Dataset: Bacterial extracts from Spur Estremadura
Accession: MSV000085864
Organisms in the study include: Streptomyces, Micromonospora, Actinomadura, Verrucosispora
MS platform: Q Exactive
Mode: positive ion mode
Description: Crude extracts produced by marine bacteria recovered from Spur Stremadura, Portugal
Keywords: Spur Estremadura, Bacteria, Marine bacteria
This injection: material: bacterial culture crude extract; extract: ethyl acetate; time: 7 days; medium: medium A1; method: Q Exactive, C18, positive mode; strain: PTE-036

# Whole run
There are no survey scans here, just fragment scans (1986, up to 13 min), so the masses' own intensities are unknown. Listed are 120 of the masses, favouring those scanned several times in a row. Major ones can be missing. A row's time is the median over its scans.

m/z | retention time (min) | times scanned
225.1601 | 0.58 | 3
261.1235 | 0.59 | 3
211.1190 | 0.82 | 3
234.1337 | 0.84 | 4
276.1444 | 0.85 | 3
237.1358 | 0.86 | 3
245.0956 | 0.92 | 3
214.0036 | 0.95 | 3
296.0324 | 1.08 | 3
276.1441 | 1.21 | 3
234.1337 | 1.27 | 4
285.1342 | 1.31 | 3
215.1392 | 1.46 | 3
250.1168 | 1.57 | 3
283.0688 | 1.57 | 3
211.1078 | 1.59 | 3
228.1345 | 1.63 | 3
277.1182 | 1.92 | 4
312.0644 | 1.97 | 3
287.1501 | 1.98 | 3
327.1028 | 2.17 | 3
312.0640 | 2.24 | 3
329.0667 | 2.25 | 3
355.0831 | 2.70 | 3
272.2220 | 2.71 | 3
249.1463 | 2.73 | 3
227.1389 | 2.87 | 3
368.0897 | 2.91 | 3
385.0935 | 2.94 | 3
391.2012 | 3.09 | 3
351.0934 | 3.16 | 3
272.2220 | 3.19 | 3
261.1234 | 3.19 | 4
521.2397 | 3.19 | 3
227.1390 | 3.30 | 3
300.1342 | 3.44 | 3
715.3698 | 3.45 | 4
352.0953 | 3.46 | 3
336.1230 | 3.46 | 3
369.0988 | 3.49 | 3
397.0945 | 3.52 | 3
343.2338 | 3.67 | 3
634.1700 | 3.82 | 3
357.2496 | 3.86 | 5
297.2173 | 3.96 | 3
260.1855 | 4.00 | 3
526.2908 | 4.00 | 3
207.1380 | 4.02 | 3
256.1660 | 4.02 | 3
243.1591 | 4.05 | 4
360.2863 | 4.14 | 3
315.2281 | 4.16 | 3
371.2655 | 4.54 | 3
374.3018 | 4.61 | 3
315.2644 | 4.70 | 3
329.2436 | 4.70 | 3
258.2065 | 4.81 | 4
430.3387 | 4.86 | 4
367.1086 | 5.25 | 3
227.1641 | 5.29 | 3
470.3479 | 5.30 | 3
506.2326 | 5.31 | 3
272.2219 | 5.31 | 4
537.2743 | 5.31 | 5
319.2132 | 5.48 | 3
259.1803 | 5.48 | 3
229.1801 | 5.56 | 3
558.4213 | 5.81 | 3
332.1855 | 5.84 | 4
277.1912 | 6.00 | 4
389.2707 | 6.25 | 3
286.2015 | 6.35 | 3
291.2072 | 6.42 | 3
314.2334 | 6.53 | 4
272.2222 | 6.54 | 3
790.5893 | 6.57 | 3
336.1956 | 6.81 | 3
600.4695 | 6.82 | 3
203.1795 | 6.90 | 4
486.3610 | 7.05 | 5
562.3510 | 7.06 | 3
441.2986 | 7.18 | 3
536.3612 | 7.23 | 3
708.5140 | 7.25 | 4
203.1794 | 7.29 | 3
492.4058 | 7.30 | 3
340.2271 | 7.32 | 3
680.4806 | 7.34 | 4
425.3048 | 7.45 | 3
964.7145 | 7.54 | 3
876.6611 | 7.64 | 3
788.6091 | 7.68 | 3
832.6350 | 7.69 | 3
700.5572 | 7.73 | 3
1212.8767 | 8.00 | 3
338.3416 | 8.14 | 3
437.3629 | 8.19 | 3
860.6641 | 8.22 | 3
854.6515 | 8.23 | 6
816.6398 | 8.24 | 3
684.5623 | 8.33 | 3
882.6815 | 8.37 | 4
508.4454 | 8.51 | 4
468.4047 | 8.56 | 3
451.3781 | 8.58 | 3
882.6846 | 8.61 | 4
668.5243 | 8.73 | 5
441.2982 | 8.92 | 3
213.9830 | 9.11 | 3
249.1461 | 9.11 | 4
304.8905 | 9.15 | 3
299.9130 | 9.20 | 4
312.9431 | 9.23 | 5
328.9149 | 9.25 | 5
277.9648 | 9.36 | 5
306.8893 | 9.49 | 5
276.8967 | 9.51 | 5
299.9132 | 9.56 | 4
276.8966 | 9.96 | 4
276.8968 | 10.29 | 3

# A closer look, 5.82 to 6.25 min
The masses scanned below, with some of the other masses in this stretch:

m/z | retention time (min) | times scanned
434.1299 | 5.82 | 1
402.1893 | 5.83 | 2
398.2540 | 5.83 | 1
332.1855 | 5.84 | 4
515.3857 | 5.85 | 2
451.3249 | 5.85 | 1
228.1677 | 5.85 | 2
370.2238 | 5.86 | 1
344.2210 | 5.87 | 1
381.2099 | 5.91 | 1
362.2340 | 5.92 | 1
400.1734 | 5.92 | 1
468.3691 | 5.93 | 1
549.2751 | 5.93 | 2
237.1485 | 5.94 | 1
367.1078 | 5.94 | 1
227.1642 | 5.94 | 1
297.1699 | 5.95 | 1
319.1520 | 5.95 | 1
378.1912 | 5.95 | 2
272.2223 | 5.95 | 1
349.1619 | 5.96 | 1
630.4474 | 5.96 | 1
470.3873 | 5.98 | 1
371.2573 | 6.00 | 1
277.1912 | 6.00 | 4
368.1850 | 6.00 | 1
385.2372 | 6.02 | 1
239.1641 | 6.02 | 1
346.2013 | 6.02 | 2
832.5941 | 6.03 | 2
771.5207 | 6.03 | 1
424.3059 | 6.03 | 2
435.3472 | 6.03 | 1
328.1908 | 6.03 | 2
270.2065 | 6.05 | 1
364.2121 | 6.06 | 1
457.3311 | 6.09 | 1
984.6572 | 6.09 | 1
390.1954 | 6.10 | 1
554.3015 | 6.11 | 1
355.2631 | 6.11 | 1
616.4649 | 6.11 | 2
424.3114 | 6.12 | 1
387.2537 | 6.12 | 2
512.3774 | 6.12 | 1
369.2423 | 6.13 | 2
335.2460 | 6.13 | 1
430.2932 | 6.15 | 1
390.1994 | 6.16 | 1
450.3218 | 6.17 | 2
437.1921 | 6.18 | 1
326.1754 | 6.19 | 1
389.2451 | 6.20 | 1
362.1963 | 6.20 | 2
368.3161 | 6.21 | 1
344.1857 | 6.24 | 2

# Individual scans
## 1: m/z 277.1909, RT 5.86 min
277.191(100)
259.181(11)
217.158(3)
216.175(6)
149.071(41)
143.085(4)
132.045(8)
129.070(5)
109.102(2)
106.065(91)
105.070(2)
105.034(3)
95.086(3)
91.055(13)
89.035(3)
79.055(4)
C16H25N2O2+; most likely C16H24N2O2 as [M+H]+. No structure assigned.
Assigned peaks: 79.055 C6H7+ (C10H18N2O2 lost); 91.055 C7H7+ (C9H18N2O2 lost); 106.065 C7H8N+ (C9H17NO2 lost); 129.070 C10H9+ (C6H16N2O2 lost); 132.045 C8H6NO+ (C8H19NO lost); 149.071 C8H9N2O+ (C8H16O lost); 216.175 C15H22N+ (CH3NO2 lost); 259.181 C16H23N2O+ (H2O lost); 277.191 precursor

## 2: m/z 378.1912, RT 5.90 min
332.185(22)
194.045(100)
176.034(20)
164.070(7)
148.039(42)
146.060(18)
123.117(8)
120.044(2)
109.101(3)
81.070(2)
C20H28NO6+; most likely C20H27NO6 as [M+H]+. No structure assigned. Likely class: Carboxylic acids and derivatives.
Assigned peaks: 123.117 C9H15+; 146.060 C9H8NO+; 148.039 C8H6NO2+; 164.070 C9H10NO2+; 176.034 C9H6NO3+; 194.045 C9H8NO4+ (C11H20O2 lost); 332.185 C19H26NO4+ (CH2O2 lost)

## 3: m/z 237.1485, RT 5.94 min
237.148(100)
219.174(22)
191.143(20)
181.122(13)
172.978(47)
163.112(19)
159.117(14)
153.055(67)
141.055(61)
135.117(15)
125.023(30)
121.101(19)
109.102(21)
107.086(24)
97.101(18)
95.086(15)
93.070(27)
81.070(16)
Composition C14H21O3+; not identified further.
Assigned peaks: 81.070 C6H9+ (C8H12O3 lost); 93.070 C7H9+ (C7H12O3 lost); 95.086 C7H11+ (C7H10O3 lost); 97.101 C7H13+ (C7H8O3 lost); 107.086 C8H11+ (C6H10O3 lost); 109.102 C8H13+ (C6H8O3 lost); 121.101 C9H13+ (C5H8O3 lost); 125.023 C6H5O3+ (C8H16 lost); 135.117 C10H15+ (C4H6O3 lost); 141.055 C7H9O3+ (C7H12 lost); 153.055 C8H9O3+ (C6H12 lost); 159.117 C12H15+ (C2H6O3 lost); 163.112 C11H15O+ (C3H6O2 lost); 181.122 C11H17O2+ (C3H4O lost); 191.143 C13H19O+ (CH2O2 lost); 237.148 precursor

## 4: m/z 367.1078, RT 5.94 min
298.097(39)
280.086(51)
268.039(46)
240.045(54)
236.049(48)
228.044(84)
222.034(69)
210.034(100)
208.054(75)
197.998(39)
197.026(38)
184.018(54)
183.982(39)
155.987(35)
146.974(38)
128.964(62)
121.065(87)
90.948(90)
By mass alone: 121.065 C8H9O+.

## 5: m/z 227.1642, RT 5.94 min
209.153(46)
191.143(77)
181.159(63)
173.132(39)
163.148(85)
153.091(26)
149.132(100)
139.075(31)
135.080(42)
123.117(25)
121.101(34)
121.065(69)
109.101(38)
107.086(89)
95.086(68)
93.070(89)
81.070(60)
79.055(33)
C13H23O3+; most likely C13H22O3 as [M+H]+. No structure assigned.
Assigned peaks: 79.055 C6H7+ (C7H16O3 lost); 81.070 C6H9+ (C7H14O3 lost); 93.070 C7H9+ (C6H14O3 lost); 95.086 C7H11+ (C6H12O3 lost); 107.086 C8H11+ (C5H12O3 lost); 109.101 C8H13+ (C5H10O3 lost); 121.065 C8H9O+; 121.101 C9H13+ (C4H10O3 lost); 123.117 C9H15+ (C4H8O3 lost); 139.075 C8H11O2+ (C5H12O lost); 149.132 C11H17+ (C2H6O3 lost); 153.091 C9H13O2+ (C4H10O lost); 163.148 C12H19+ (CH2O2 + H2O lost); 173.132 C13H17+ (3 H2O lost); 181.159 C12H21O+ (CH2O2 lost); 191.143 C13H19O+ (2 H2O lost); 209.153 C13H21O2+ (H2O lost)

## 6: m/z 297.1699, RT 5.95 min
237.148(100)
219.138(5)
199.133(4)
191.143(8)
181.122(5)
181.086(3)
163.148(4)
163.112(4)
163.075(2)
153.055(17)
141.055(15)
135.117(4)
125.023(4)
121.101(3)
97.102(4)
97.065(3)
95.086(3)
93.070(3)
C16H25O5+; most likely C16H24O5 as [M+H]+. No structure assigned.
Assigned peaks: 141.055 C7H9O3+ (C9H16O2 lost); 153.055 C8H9O3+ (C8H16O2 lost); 163.148 C12H19+ (C4H6O5 lost); 181.122 C11H17O2+ (C5H8O3 lost); 191.143 C13H19O+ (C3H6O4 lost); 219.138 C14H19O2+ (C2H6O3 lost); 237.148 C14H21O3+ (C2H4O2 lost)

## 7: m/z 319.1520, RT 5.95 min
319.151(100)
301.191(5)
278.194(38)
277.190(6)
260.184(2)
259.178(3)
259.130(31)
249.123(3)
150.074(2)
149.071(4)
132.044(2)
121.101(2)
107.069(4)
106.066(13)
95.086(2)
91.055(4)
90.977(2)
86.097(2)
Comes out with scan 6, and the two masses fit one molecule, C16H24O5, as [M+H]+ there and [M+Na]+ here. That would make the ion C16H24NaO5+.

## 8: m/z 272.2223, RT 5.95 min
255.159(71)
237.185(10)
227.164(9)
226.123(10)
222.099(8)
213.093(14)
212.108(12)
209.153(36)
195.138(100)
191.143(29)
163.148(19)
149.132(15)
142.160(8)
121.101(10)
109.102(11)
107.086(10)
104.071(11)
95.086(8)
C15H30NO3+; most likely C15H26O3 as [M+NH4]+. No structure assigned.
Assigned peaks: 95.086 C7H11+ (C8H19NO3 lost); 107.086 C8H11+; 109.102 C8H13+ (C7H17NO3 lost); 121.101 C9H13+; 149.132 C11H17+; 163.148 C12H19+; 191.143 C13H19O+; 195.138 C12H19O2+; 209.153 C13H21O2+; 227.164 C13H23O3+ (C2H7N lost); 237.185 C15H25O2+ (H2O + NH3 lost)

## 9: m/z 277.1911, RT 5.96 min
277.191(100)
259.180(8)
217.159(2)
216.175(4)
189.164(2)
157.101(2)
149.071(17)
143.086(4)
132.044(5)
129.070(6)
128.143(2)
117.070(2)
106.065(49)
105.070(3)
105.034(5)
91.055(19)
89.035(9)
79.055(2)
Composition C16H25N2O2+; not identified further.
Assigned peaks: 89.035 C2H5N2O2+ (C14H20 lost); 91.055 C7H7+ (C9H18N2O2 lost); 105.034 C7H5O+ (C9H20N2O lost); 105.070 C8H9+ (C8H16N2O2 lost); 106.065 C7H8N+ (C9H17NO2 lost); 117.070 C9H9+ (C7H16N2O2 lost); 128.143 C8H18N+ (C8H7NO2 lost); 129.070 C10H9+ (C6H16N2O2 lost); 132.044 C8H6NO+ (C8H19NO lost); 143.086 C11H11+ (C5H14N2O2 lost); 149.071 C8H9N2O+ (C8H16O lost); 216.175 C15H22N+ (CH3NO2 lost); 259.180 C16H23N2O+ (H2O lost); 277.191 precursor

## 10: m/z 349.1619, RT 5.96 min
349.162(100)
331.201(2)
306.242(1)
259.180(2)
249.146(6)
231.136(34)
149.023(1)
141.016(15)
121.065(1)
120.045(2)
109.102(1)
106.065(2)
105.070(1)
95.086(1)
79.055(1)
Ion formula probably C17H26NaO6+.
Assigned peaks: 141.016 C4H6NaO4+; 231.136 C13H20NaO2+ (C4H6O4 lost); 249.146 C13H22NaO3+ (C4H4O3 lost); 349.162 precursor

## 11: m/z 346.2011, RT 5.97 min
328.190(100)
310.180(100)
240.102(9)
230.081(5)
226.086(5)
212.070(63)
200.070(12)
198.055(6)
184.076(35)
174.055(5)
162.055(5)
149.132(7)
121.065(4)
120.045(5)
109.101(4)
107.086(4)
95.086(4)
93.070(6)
Formula only (level 4): ion C20H28NO4+; adduct uncertain.
Assigned peaks: 93.070 C7H9+; 107.086 C8H11+; 109.101 C8H13+; 120.045 C7H6NO+; 149.132 C11H17+ (C9H11NO4 lost); 162.055 C9H8NO2+ (C11H20O2 lost); 174.055 C10H8NO2+ (C10H20O2 lost); 184.076 C12H10NO+ (C8H18O3 lost); 200.070 C12H10NO2+ (C8H18O2 lost); 230.081 C13H12NO3+ (C7H16O lost); 310.180 C20H24NO2+ (2 H2O lost); 328.190 C20H26NO3+ (H2O lost)

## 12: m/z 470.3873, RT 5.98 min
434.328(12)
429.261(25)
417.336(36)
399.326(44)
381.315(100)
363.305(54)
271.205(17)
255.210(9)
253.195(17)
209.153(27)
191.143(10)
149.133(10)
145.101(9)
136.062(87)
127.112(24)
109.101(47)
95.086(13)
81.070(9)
By mass alone: 149.133 C11H17+, 145.101 C11H13+, 136.062 C5H6N5+, 127.112 C8H15O+, 109.101 C8H13+, 95.086 C7H11+, 81.070 C6H9+.

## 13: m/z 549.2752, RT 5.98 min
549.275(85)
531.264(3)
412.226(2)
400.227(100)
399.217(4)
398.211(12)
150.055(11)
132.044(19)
Candidate ion formulas, none certain: C35H37N2O4+, score 0.87; C27H41N4O6S+, score 0.11. The first would be C35H36N2O4 as [M+H]+. Under C35H37N2O4+: assigned ions: 400.227 C27H30NO2+, 398.211 C27H28NO2+, 150.055 C8H8NO2+, 132.044 C8H6NO+.

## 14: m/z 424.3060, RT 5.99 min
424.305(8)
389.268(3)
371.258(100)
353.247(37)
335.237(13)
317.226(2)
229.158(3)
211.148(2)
Tentatively 3-Dehydrocholic acid, CC(CCC(=O)O)C1CCC2C3C(O)CC4CC(=O)CCC4(C)C3CC(O)C12C (C24H38O5, [M+NH4]+). Likely class: Steroids and steroid derivatives.
Assigned peaks: 335.237 C24H31O+; 353.247 C24H33O2+; 371.258 C24H35O3+ (2 H2O + NH3 lost); 424.305 precursor
Candidates for C24H38O5 [M+NH4]+, with the chance of each: 3-Dehydrocholic acid, CC(CCC(=O)O)C1CCC2C3C(O)CC4CC(=O)CCC4(C)C3CC(O)C12C (53%); not listed (47%)

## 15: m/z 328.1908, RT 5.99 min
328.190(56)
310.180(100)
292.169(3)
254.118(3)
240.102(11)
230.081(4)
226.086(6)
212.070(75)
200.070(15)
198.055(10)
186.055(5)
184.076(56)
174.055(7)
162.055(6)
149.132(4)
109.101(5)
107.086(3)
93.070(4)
Formula only (level 4): ion C20H26NO3+; adduct uncertain.
Assigned peaks: 109.101 C8H13+; 162.055 C9H8NO2+ (C11H18O lost); 174.055 C10H8NO2+ (C10H18O lost); 184.076 C12H10NO+ (C8H16O2 lost); 186.055 C11H8NO2+ (C9H18O lost); 198.055 C12H8NO2+ (C8H18O lost); 200.070 C12H10NO2+ (C8H16O lost); 212.070 C13H10NO2+ (C7H16O lost); 226.086 C14H12NO2+ (C6H14O lost); 230.081 C13H12NO3+ (C7H14 lost); 240.102 C15H14NO2+ (C5H12O lost); 310.180 C20H24NO2+ (H2O lost); 328.190 precursor

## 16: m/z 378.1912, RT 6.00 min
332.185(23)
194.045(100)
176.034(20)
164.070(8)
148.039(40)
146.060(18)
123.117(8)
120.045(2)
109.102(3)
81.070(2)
C20H28NO6+; most likely C20H27NO6 as [M+H]+. No structure assigned. Likely class: Carboxylic acids and derivatives.
Assigned peaks: 123.117 C9H15+; 146.060 C9H8NO+; 148.039 C8H6NO2+; 164.070 C9H10NO2+; 176.034 C9H6NO3+; 194.045 C9H8NO4+ (C11H20O2 lost); 332.185 C19H26NO4+ (CH2O2 lost)

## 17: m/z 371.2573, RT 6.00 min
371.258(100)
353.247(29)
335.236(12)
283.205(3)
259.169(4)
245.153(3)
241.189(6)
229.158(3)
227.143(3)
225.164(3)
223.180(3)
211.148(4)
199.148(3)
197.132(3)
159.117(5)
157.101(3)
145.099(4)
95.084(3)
Elutes with scan 14, and together they fit one molecule, C24H38O5, as [M+NH4]+ there and [M+H-2H2O]+ here. That would make the ion C24H35O3+.
Assigned peaks: 157.101 C12H13+; 159.117 C12H15+; 197.132 C15H17+ (C9H18O3 lost); 199.148 C15H19+ (C9H16O3 lost); 211.148 C16H19+ (C8H16O3 lost); 225.164 C17H21+ (C7H14O3 lost); 227.143 C16H19O+ (C8H16O2 lost); 229.158 C16H21O+ (C8H14O2 lost); 245.153 C16H21O2+ (C8H14O lost); 259.169 C17H23O2+ (C7H12O lost); 283.205 C20H27O+ (C4H8O2 lost); 335.236 C24H31O+ (2 H2O lost); 353.247 C24H33O2+ (H2O lost); 371.258 precursor

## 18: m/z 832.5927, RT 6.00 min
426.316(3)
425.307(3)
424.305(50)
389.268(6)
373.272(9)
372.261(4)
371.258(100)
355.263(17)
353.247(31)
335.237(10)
Ion formula probably C48H82NO10+.
Assigned peaks: 335.237 C24H31O+; 353.247 C24H33O2+; 355.263 C24H35O2+; 371.258 C24H35O3+; 389.268 C24H37O4+; 424.305 C24H42NO5+

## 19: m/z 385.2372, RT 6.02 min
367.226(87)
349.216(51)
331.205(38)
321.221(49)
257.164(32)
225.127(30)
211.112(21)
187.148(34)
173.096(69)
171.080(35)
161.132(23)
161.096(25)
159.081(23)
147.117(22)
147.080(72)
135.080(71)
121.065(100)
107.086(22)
C24H33O4+; most likely C24H32O4 as [M+H]+. No structure assigned. Likely class: Steroids and steroid derivatives.
Assigned peaks: 107.086 C8H11+; 121.065 C8H9O+; 135.080 C9H11O+; 147.080 C10H11O+; 147.117 C11H15+; 159.081 C11H11O+; 161.096 C11H13O+; 161.132 C12H17+; 171.080 C12H11O+; 173.096 C12H13O+; 187.148 C14H19+ (C10H14O4 lost); 211.112 C15H15O+ (C9H18O3 lost); 225.127 C16H17O+ (C8H16O3 lost); 321.221 C23H29O+ (CH2O2 + H2O lost); 331.205 C24H27O+ (3 H2O lost); 349.216 C24H29O2+ (2 H2O lost); 367.226 C24H31O3+ (H2O lost)
Candidates for C24H32O4 [M+H]+, with the chance of each: CC(C=CC(=O)O)C1CCC2C3CCC4=CC(=O)C=CC4(C)C3CC(O)C12C (12%); CC12C=CC(=O)C=C1CCC1C2CCC2(C)C1C1CCC1C2(O)CCC(=O)O (4%); not listed (84%)

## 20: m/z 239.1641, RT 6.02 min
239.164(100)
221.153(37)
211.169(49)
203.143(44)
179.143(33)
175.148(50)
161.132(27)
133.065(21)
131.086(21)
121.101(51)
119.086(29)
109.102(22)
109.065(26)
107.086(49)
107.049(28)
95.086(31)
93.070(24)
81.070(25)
Composition C14H23O3+; not identified further.
Assigned peaks: 81.070 C6H9+ (C8H14O3 lost); 93.070 C7H9+ (C7H14O3 lost); 95.086 C7H11+ (C7H12O3 lost); 107.049 C7H7O+ (C7H16O2 lost); 107.086 C8H11+ (C6H12O3 lost); 109.065 C7H9O+ (C7H14O2 lost); 109.102 C8H13+ (C6H10O3 lost); 119.086 C9H11+ (C5H12O3 lost); 121.101 C9H13+ (C5H10O3 lost); 131.086 C10H11+; 161.132 C12H17+ (C2H6O3 lost); 175.148 C13H19+ (CH2O2 + H2O lost); 179.143 C12H19O+ (C2H4O2 lost); 203.143 C14H19O+ (2 H2O lost); 211.169 C13H23O2+ (CO lost); 221.153 C14H21O2+ (H2O lost); 239.164 precursor

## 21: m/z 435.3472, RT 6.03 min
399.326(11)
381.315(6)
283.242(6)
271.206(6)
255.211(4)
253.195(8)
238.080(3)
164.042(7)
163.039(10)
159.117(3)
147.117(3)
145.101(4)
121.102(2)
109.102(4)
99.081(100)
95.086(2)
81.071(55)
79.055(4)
C27H47O4+; most likely C27H46O4 as [M+H]+. No structure assigned. Likely class: Steroids and steroid derivatives.
Assigned peaks: 79.055 C6H7+; 81.071 C6H9+; 99.081 C6H11O+; 163.039 C9H7O3+; 381.315 C27H41O+ (3 H2O lost); 399.326 C27H43O2+ (2 H2O lost)
Candidates for C27H46O4 [M+H]+, with the chance of each: 3-dehydro-6alpha-hydroxy-28-norteasterone, CC(C)CC(O)C(O)C(C)C1CCC2C3CC(O)C4CC(=O)CCC4(C)C3CCC12C (16%); CC(CO)CCC(O)C(C)C1C(O)CC2C3CC=C4CC(O)CCC4(C)C3CCC21C (8%); CC(CO)CCC1OC2CC3C4CC(O)C5CC(O)CCC5(C)C4CCC3(C)C2C1C (6%); CC(C(O)CCC(C)(C)O)C1CCC2C3CC4OC45CC(O)CCC5(C)C3CCC12C (in silico) (5%); not listed (65%)

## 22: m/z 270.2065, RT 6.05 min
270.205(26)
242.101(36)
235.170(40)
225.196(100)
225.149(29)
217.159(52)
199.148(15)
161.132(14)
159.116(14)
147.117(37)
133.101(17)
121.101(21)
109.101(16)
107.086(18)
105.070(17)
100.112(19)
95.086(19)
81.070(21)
C15H28NO3+; most likely C15H24O3 as [M+NH4]+. No structure assigned.
Assigned peaks: 81.070 C6H9+ (C9H19NO3 lost); 95.086 C7H11+ (C8H17NO3 lost); 105.070 C8H9+; 107.086 C8H11+ (C7H17NO3 lost); 109.101 C8H13+ (C7H15NO3 lost); 121.101 C9H13+ (C6H15NO3 lost); 133.101 C10H13+; 147.117 C11H15+; 159.116 C12H15+; 161.132 C12H17+; 199.148 C15H19+; 217.159 C15H21O+ (2 H2O + NH3 lost); 225.149 C13H21O3+ (C2H7N lost); 235.170 C15H23O2+ (H2O + NH3 lost); 270.205 precursor

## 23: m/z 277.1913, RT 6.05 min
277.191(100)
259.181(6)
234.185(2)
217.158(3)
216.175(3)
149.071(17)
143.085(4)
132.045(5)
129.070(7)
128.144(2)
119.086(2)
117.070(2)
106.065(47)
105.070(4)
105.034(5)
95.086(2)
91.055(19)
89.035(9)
C16H25N2O2+; most likely C16H24N2O2 as [M+H]+. No structure assigned.
Assigned peaks: 89.035 C2H5N2O2+ (C14H20 lost); 91.055 C7H7+ (C9H18N2O2 lost); 95.086 C7H11+ (C9H14N2O2 lost); 105.034 C7H5O+ (C9H20N2O lost); 105.070 C8H9+ (C8H16N2O2 lost); 106.065 C7H8N+ (C9H17NO2 lost); 117.070 C9H9+ (C7H16N2O2 lost); 119.086 C9H11+ (C7H14N2O2 lost); 128.144 C8H18N+ (C8H7NO2 lost); 129.070 C10H9+ (C6H16N2O2 lost); 132.045 C8H6NO+ (C8H19NO lost); 143.085 C11H11+ (C5H14N2O2 lost); 149.071 C8H9N2O+ (C8H16O lost); 216.175 C15H22N+ (CH3NO2 lost); 217.158 C15H21O+ (CH4N2O lost); 259.181 C16H23N2O+ (H2O lost); 277.191 precursor

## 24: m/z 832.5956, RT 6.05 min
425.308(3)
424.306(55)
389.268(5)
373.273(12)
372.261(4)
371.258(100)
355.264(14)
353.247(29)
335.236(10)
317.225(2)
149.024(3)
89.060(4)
Ion formula probably C48H82NO10+.
Assigned peaks: 335.236 C24H31O+; 353.247 C24H33O2+; 355.264 C24H35O2+; 371.258 C24H35O3+; 373.273 C24H37O3+; 389.268 C24H37O4+; 424.306 C24H42NO5+

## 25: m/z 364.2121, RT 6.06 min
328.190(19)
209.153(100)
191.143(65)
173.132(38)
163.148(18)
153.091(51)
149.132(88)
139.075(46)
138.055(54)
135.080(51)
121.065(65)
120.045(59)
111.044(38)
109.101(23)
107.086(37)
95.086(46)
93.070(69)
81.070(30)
C20H30NO5+; most likely C20H29NO5 as [M+H]+. No structure assigned.
Assigned peaks: 81.070 C6H9+; 93.070 C7H9+; 95.086 C7H11+; 107.086 C8H11+; 109.101 C8H13+; 111.044 C6H7O2+; 120.045 C7H6NO+; 121.065 C8H9O+; 135.080 C9H11O+; 138.055 C7H8NO2+; 139.075 C8H11O2+; 149.132 C11H17+; 153.091 C9H13O2+; 163.148 C12H19+; 173.132 C13H17+ (C7H13NO5 lost); 191.143 C13H19O+ (C7H11NO4 lost); 209.153 C13H21O2+ (C7H9NO3 lost); 328.190 C20H26NO3+ (2 H2O lost)

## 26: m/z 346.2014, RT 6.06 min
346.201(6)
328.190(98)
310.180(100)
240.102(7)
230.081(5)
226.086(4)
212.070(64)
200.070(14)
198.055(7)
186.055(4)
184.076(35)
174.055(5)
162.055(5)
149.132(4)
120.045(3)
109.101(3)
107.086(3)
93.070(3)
Elutes with scan 25, and together they fit one molecule, C20H29NO5, as [M+H]+ there and [M+H-H2O]+ here. That would make the ion C20H28NO4+.
Assigned peaks: 162.055 C9H8NO2+ (C11H20O2 lost); 174.055 C10H8NO2+ (C10H20O2 lost); 184.076 C12H10NO+ (C8H18O3 lost); 200.070 C12H10NO2+ (C8H18O2 lost); 230.081 C13H12NO3+ (C7H16O lost); 310.180 C20H24NO2+ (2 H2O lost); 328.190 C20H26NO3+ (H2O lost); 346.201 precursor

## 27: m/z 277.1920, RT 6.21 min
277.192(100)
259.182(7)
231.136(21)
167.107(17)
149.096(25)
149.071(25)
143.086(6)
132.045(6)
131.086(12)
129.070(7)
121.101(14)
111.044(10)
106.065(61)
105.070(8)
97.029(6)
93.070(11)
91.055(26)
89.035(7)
Ion formula probably C16H25N2O2+. This scan alone may not settle the call.
Assigned peaks: 89.035 C2H5N2O2+ (C14H20 lost); 91.055 C7H7+ (C9H18N2O2 lost); 93.070 C7H9+ (C9H16N2O2 lost); 97.029 C5H5O2+ (C11H20N2 lost); 105.070 C8H9+ (C8H16N2O2 lost); 106.065 C7H8N+ (C9H17NO2 lost); 111.044 C6H7O2+ (C10H18N2 lost); 121.101 C9H13+ (C7H12N2O2 lost); 129.070 C10H9+ (C6H16N2O2 lost); 131.086 C10H11+ (C6H14N2O2 lost); 132.045 C8H6NO+ (C8H19NO lost); 143.086 C11H11+ (C5H14N2O2 lost); 149.071 C8H9N2O+ (C8H16O lost); 149.096 C10H13O+ (C6H12N2O lost); 167.107 C10H15O2+ (C6H10N2 lost); 259.182 C16H23N2O+ (H2O lost); 277.192 precursor

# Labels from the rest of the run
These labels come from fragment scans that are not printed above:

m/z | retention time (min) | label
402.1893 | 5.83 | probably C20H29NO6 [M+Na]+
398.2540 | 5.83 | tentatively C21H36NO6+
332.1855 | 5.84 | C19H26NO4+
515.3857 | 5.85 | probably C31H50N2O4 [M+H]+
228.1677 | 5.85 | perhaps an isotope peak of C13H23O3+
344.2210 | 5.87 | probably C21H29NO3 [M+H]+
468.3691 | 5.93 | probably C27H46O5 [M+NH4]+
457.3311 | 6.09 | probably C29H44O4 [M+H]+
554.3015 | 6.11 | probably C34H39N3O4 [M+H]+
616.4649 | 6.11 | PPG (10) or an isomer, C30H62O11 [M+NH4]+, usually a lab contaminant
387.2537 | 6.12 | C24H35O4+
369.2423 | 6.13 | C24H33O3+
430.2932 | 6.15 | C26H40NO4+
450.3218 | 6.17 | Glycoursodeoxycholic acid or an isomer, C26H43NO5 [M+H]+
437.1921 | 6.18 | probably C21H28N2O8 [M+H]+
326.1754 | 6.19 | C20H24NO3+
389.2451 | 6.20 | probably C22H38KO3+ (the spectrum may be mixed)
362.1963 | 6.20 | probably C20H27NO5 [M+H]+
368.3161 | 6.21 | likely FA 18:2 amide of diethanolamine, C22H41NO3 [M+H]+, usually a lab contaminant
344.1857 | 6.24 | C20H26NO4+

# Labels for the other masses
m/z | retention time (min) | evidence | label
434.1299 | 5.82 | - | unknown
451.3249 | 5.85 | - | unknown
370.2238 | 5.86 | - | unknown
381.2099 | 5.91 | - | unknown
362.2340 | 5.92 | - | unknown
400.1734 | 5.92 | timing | probably [M+Na]+ of the molecule that gives 378.1912 (C20H27NO6)
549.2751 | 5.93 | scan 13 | unknown
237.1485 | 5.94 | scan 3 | C14H21O3+
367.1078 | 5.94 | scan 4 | unknown
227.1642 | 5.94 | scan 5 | probably C13H22O3 [M+H]+
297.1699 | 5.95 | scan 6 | probably C16H24O5 [M+H]+
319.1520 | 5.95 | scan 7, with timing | probably [M+Na]+ of the molecule that gives 297.1699 (C16H24O5)
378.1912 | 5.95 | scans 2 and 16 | probably C20H27NO6 [M+H]+
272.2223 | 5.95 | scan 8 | probably C15H26O3 [M+NH4]+
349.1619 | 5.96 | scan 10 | tentatively C17H26NaO6+
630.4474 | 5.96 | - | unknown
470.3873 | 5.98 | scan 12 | unknown
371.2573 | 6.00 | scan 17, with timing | probably [M+H-2H2O]+ of the molecule that gives 424.3059 (tentatively 3-Dehydrocholic acid)
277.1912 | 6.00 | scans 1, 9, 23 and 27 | probably C16H24N2O2 [M+H]+
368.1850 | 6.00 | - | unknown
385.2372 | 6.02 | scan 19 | probably C24H32O4 [M+H]+
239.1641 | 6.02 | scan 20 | C14H23O3+
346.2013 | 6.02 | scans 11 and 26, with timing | probably [M+H-H2O]+ of the molecule that gives 364.2121 (C20H29NO5)
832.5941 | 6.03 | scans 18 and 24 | tentatively C48H82NO10+
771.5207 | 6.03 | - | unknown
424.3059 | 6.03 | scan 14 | tentatively 3-Dehydrocholic acid, C24H38O5 [M+NH4]+
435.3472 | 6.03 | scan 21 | probably C27H46O4 [M+H]+
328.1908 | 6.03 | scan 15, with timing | probably [M+H-2H2O]+ of the molecule that gives 364.2121 (C20H29NO5)
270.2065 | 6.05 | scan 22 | probably C15H24O3 [M+NH4]+
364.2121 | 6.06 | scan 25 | probably C20H29NO5 [M+H]+
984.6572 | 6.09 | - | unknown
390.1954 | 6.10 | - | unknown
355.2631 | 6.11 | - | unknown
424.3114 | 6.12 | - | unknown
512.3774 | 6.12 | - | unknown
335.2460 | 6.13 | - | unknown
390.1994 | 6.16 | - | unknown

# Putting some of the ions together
- At 5.95 min, 2 masses probably come from one molecule, C16H24O5: 297.1699 [M+H]+ and 319.1520 [M+Na]+.
- At 5.95 min, 2 masses probably come from one molecule, C20H27NO6: 378.1912 [M+H]+ and 400.1734 [M+Na]+.
- At 6.03 min, 2 masses probably come from one molecule, tentatively 3-Dehydrocholic acid (C24H38O5): 424.3059 [M+NH4]+ and 371.2573 [M+H-2H2O]+.
- At 6.06 min, 3 masses probably come from one molecule, C20H29NO5: 364.2121 [M+H]+, 346.2013 [M+H-H2O]+ and 328.1908 [M+H-2H2O]+.